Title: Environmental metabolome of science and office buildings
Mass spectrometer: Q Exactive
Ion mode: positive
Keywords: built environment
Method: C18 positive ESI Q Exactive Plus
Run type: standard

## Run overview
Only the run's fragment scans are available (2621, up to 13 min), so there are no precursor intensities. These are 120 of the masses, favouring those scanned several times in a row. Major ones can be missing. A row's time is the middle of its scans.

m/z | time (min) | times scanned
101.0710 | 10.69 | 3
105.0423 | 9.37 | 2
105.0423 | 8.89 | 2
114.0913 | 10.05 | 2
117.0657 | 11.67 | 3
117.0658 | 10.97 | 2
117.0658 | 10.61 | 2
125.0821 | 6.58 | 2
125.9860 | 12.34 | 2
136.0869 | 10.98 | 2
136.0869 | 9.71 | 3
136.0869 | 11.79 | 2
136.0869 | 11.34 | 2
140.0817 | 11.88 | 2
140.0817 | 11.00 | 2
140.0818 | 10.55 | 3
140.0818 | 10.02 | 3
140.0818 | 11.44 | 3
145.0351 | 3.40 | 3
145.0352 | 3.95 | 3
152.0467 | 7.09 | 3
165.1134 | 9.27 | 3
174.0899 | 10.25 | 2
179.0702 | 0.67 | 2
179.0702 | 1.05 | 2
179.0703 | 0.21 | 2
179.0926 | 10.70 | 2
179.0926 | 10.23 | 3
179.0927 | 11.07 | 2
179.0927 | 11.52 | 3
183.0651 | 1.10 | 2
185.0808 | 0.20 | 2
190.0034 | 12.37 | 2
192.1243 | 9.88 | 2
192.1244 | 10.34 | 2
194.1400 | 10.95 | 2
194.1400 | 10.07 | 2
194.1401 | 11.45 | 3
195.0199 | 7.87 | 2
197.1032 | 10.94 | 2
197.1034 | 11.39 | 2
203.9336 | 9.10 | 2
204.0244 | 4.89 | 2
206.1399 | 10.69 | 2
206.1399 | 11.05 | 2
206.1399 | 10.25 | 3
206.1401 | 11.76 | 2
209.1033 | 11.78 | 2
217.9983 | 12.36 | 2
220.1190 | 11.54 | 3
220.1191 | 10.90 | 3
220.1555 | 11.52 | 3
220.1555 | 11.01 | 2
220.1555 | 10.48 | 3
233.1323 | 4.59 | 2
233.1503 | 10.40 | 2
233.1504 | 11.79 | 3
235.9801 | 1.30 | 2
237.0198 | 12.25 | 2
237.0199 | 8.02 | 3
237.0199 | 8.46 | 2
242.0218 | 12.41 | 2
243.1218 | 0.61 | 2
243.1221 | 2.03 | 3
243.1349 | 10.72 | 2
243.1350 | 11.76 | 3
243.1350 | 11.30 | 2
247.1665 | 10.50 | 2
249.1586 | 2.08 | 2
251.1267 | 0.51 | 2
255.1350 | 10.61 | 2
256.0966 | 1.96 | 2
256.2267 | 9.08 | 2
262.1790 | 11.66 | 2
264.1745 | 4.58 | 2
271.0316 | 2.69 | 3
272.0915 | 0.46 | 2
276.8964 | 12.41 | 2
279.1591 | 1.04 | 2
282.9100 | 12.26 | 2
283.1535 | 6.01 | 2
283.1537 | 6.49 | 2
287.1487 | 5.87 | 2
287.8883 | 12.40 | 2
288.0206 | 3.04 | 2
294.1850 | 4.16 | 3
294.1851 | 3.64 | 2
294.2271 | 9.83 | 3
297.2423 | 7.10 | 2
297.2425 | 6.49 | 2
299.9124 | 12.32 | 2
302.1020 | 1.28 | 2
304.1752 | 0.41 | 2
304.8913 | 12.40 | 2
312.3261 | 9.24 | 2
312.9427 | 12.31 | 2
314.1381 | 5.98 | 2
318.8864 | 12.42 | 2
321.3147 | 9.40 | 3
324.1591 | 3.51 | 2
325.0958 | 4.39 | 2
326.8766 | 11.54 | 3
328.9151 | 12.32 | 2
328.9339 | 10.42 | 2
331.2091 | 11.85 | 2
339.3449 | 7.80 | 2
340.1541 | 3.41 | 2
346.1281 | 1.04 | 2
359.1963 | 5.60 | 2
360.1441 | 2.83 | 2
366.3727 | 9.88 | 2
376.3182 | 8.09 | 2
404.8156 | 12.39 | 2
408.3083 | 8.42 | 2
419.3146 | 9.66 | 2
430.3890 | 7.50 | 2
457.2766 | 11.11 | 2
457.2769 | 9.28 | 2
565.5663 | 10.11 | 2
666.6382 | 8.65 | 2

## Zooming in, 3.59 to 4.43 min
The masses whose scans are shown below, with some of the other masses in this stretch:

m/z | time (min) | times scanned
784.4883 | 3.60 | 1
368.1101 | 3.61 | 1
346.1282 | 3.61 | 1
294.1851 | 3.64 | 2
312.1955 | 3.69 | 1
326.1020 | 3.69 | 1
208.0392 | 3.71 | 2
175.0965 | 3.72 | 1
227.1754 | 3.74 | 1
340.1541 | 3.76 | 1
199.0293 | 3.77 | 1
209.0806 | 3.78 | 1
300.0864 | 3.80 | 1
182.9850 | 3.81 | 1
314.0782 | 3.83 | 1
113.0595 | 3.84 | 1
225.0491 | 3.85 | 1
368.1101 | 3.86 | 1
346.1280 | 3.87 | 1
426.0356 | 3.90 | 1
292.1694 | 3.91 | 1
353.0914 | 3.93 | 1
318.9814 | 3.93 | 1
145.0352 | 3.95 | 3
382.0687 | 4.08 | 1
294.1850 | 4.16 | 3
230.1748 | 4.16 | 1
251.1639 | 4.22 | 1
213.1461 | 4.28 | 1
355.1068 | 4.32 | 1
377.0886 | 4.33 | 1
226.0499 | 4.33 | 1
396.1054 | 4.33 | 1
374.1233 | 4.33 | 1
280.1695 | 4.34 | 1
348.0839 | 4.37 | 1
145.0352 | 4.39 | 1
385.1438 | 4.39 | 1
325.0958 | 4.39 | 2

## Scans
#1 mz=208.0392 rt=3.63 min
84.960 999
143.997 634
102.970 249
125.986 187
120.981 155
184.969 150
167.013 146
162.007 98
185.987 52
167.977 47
Probably not a sample metabolite as such: calcium adduct ion, CaC7H10N3O2+.

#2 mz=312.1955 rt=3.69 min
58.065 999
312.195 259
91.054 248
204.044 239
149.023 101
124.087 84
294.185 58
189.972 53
Likely formula C20H25NO2 ([M+H]+, ion C20H26NO2+).
Fragment ions: 58.065 C3H8N+; 91.054 C7H7+; 294.185 C20H24NO+ loss of H2O; 312.195 precursor

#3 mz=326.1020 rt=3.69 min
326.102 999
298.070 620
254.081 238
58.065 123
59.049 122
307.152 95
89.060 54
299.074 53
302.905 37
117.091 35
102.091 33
Likely formula C18H15NO5 ([M+H]+, ion C18H16NO5+).
Fragment ions: 58.065 C3H8N+; 59.049 C3H7O+; 254.081 C15H12NO3+ loss of C3H4O2; 298.070 C16H12NO5+ loss of C2H4; 326.102 precursor

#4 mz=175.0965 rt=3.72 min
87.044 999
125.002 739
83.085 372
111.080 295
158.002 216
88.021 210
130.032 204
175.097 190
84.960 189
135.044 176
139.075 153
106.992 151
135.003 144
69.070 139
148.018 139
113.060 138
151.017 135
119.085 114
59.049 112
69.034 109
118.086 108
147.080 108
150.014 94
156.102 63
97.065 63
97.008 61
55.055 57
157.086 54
Ion formula probably C8H15O4+.

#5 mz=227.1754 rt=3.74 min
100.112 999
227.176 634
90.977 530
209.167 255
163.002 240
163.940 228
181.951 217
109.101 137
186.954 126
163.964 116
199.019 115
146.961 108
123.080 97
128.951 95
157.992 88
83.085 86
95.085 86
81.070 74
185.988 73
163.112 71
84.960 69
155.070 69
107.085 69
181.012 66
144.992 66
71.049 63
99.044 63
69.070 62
The ion is C12H23N2O2+.

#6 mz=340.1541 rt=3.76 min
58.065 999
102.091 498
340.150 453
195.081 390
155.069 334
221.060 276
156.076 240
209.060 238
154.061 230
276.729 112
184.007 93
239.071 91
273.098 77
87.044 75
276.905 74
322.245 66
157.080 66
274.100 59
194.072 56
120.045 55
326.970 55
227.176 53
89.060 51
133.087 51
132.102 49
Ion formula probably C20H22NO4+.
Fragment ions: 58.065 C3H8N+; 87.044 C4H7O2+; 102.091 C5H12NO+; 120.045 C7H6NO+; 132.102 C6H14NO2+; 195.081 C14H11O+; 209.060 C14H9O2+; 221.060 C15H9O2+; 239.071 C15H11O3+

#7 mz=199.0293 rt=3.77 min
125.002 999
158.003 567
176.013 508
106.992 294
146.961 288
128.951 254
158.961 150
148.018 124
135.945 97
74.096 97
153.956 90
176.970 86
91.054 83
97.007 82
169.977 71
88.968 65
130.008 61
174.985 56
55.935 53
Reads as inorganic or metal-containing ion. This scan alone may not settle the call.

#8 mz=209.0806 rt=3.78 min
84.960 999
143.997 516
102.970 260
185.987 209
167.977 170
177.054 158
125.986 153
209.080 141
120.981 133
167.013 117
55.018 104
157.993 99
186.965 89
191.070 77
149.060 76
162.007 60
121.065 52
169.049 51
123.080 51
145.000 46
The ion is C11H13O4+. This scan alone may not settle the call. Much of the strong signal is not assigned to this ion.

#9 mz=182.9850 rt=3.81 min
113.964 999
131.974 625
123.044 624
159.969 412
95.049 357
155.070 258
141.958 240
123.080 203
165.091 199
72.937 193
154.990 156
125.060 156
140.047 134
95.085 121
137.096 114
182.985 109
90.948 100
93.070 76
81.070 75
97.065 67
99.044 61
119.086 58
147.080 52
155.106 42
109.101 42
Probably not a sample metabolite as such: iron adduct ion, FeC5H7N2O2+.

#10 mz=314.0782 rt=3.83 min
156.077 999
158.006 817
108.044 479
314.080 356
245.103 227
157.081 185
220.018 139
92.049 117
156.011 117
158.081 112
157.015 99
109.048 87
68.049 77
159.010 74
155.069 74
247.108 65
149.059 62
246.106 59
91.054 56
Low-mass fragments fit 158.081 C7H12NO3+, 156.077 C6H10N3O2+, 108.044 C6H6NO+, 92.049 C6H6N+, 91.054 C7H7+, 68.049 C4H6N+. No confident formula. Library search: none.

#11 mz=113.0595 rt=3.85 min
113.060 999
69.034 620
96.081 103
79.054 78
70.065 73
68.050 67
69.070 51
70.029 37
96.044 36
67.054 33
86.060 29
Low-mass fragments fit 79.054 C6H7+, 70.029 C3H4NO+, 69.070 C5H9+, 69.034 C4H5O+, 68.050 C4H6N+, 67.054 C5H7+. No confident formula. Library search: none.

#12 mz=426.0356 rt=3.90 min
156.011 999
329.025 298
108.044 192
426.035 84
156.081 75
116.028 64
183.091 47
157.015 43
Likely formula C15H15N5O4S3 ([M+H]+, ion C15H16N5O4S3+). Class: Benzene and substituted derivatives.
Fragment ions: 108.044 C6H6NO+; 116.028 C3H6N3S+; 156.011 C6H6NO2S+; 156.081 C11H10N+; 329.025 C10H11N5O4S2+•; 426.035 precursor
Candidates for C15H15N5O4S3 [M+H]+, with the chance of each: Cc1nnc(NS(=O)(=O)c2ccc(NS(=O)(=O)c3ccc(N)cc3)cc2)s1 (in silico): 22%; other: 78%

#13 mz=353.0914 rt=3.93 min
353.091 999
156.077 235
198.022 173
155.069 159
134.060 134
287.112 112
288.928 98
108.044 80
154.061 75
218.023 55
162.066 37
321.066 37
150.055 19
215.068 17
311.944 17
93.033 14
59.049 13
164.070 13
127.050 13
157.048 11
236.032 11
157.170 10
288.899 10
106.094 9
[M+H]+ of N4-Acetylsulfadimethoxine (C14H16N4O5S); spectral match. COc1cc(OC)nc(NS(=O)(=O)c2ccc(NC(C)=O)cc2)n1.
Fragment ions: 108.044 C6H6NO+; 134.060 C8H8NO+; 150.055 C8H8NO2+; 154.061 C6H8N3O2+; 155.069 C6H9N3O2+•; 156.077 C6H10N3O2+; 162.066 C8H8N3O+; 164.070 C9H10NO2+; 198.022 C8H8NO3S+; 218.023 C6H8N3O4S+; 287.112 C14H15N4O3+ loss of H2O2S; 321.066 C13H13N4O4S+ loss of CH4O; 353.091 precursor

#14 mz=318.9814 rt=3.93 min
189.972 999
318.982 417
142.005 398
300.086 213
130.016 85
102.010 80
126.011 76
Likely formula C10H8Cl2N4O2S ([M+H]+, ion C10H9Cl2N4O2S+).
Fragment ions: 102.010 C4H5ClN+; 126.011 C6H5ClN+; 130.016 C4H5ClN3+; 142.005 C6H5ClNO+; 189.972 C6H5ClNO2S+; 318.982 precursor
Candidates for C10H8Cl2N4O2S [M+H]+, with the chance of each: Nc1ccc(S(=O)(=O)Nc2ccc(Cl)nn2)cc1Cl (in silico): 15%; Nc1ccc(S(=O)(=O)Nc2cncc(Cl)n2)cc1Cl (in silico): 5%; other: 80%

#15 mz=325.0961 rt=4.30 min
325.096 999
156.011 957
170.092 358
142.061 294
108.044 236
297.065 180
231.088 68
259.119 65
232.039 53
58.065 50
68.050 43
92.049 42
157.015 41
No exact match. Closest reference: sulfacytine, CCn1ccc(NS(=O)(=O)c2ccc(N)cc2)nc1=O ([M+H]+ 295.0859), shifted by +30.0106 (+CH2O). That gives C13H16N4O4S ([M+H]+). The formula is firmer than the structure.
Fragment ions: 68.050 C4H6N+; 92.049 C6H6N+; 108.044 C6H6NO+; 142.061 C5H8N3O2+; 156.011 C6H6NO2S+; 170.092 C7H12N3O2+; 325.096 precursor

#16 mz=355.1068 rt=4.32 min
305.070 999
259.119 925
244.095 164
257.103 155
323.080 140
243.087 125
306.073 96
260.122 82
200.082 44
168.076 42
Likely formula C14H18N4O5S ([M+H]+, ion C14H19N4O5S+).
Fragment ions: 168.076 C7H10N3O2+; 200.082 C11H10N3O+; 243.087 C12H11N4O2+; 244.095 C12H12N4O2+•; 257.103 C13H13N4O2+; 259.119 C13H15N4O2+ loss of CH4O3S; 305.070 C13H13N4O3S+; 323.080 C13H15N4O4S+ loss of CH4O

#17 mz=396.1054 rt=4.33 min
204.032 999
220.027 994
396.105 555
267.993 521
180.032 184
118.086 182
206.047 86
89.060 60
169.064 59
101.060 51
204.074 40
Ion formula probably C19H19NNaO7+. This ion alone may not settle the call.

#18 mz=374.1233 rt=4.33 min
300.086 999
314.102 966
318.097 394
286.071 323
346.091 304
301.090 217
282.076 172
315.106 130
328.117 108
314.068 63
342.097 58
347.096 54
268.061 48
Likely formula C19H19NO7 ([M+H]+, ion C19H20NO7+).
Fragment ions: 268.061 C15H10NO4+; 282.076 C16H12NO4+ loss of C3H8O3; 286.071 C15H12NO5+ loss of C4H8O2; 300.086 C16H14NO5+ loss of C3H6O2; 314.102 C17H16NO5+ loss of C2H4O2; 318.097 C16H16NO6+ loss of C3H4O; 328.117 C18H18NO5+ loss of CH2O2; 342.097 C18H16NO6+ loss of CH4O; 346.091 C17H16NO7+ loss of C2H4

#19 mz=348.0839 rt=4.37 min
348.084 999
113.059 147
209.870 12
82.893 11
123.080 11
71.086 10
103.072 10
Low-mass fragments fit 71.086 C5H11+. Ranked ion formulas (unconfirmed): C13H19NO8P+ 0.10. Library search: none.

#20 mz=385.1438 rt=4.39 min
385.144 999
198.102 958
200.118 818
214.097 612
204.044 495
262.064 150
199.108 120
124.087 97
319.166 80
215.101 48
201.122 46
Likely formula C18H20N6O2S ([M+H]+, ion C18H21N6O2S+). Class: Benzene and substituted derivatives.
Fragment ions: 124.087 C6H10N3+; 200.118 C12H14N3+; 214.097 C12H12N3O+; 262.064 C12H12N3O2S+; 319.166 C18H19N6+ loss of H2O2S; 385.144 precursor
Candidates for C18H20N6O2S [M+H]+, with the chance of each: Cc1cc(C)nc(Nc2ccc(S(=O)(=O)Nc3nc(C)cc(C)n3)cc2)n1 (in silico): 23%; other: 77%

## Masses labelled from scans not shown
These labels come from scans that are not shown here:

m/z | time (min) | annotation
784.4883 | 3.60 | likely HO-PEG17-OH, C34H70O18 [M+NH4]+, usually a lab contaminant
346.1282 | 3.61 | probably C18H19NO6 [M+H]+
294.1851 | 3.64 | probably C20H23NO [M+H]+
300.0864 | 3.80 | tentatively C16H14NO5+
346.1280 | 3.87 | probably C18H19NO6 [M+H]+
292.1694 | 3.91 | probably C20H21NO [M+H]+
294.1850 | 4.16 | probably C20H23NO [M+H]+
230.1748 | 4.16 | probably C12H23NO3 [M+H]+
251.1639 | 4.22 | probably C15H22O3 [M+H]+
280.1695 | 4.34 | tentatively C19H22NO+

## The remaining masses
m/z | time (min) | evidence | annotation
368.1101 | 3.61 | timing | probably [M+Na]+ of the molecule that gives 346.1282 (C18H19NO6)
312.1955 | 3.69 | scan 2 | probably C20H25NO2 [M+H]+
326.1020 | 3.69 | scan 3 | probably C18H15NO5 [M+H]+
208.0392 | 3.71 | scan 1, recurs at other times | probably a calcium adduct ion (perhaps background, or a peak's tail)
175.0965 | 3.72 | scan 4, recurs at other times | tentatively C8H15O4+ (perhaps background, or a peak's tail)
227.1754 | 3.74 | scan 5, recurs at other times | probably C12H23N2O2+ (perhaps background, or a peak's tail)
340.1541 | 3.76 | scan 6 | tentatively C20H22NO4+
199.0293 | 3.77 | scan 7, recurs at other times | probably an inorganic or metal-containing ion (perhaps background, or a peak's tail)
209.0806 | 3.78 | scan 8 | probably C11H13O4+ (the spectrum may be mixed)
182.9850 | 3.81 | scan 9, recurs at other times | probably an iron adduct ion (perhaps background, or a peak's tail)
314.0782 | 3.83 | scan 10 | unknown
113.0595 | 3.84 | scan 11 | unknown
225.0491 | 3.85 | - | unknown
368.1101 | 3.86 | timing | probably [M+Na]+ of the molecule that gives 346.1280 (C18H19NO6)
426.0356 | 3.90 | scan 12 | probably C15H15N5O4S3 [M+H]+
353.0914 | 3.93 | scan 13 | putatively N4-Acetylsulfadimethoxine, C14H16N4O5S [M+H]+
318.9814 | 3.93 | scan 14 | probably C10H8Cl2N4O2S [M+H]+
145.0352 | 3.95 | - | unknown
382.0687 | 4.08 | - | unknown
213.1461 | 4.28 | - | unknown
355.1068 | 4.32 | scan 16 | probably C14H18N4O5S [M+H]+
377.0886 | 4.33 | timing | probably [M+Na]+ of the molecule that gives 355.1068 (C14H18N4O5S)
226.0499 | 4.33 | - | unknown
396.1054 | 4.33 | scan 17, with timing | probably [M+Na]+ of the molecule that gives 374.1233 (C19H19NO7)
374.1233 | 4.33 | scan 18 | probably C19H19NO7 [M+H]+
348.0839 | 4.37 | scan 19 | unknown
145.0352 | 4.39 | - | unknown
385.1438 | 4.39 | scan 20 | probably C18H20N6O2S [M+H]+
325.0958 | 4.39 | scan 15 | probably C13H16N4O4S [M+H]+

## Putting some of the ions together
- At 3.61 min, 2 masses probably come from one molecule, C18H19NO6: 346.1282 [M+H]+ and 368.1101 [M+Na]+.
- At 3.87 min, 2 masses probably come from one molecule, C18H19NO6: 346.1280 [M+H]+ and 368.1101 [M+Na]+.
- At 4.32 min, 2 masses probably come from one molecule, C14H18N4O5S: 355.1068 [M+H]+ and 377.0886 [M+Na]+.
- At 4.33 min, 2 masses probably come from one molecule, C19H19NO7: 374.1233 [M+H]+ and 396.1054 [M+Na]+.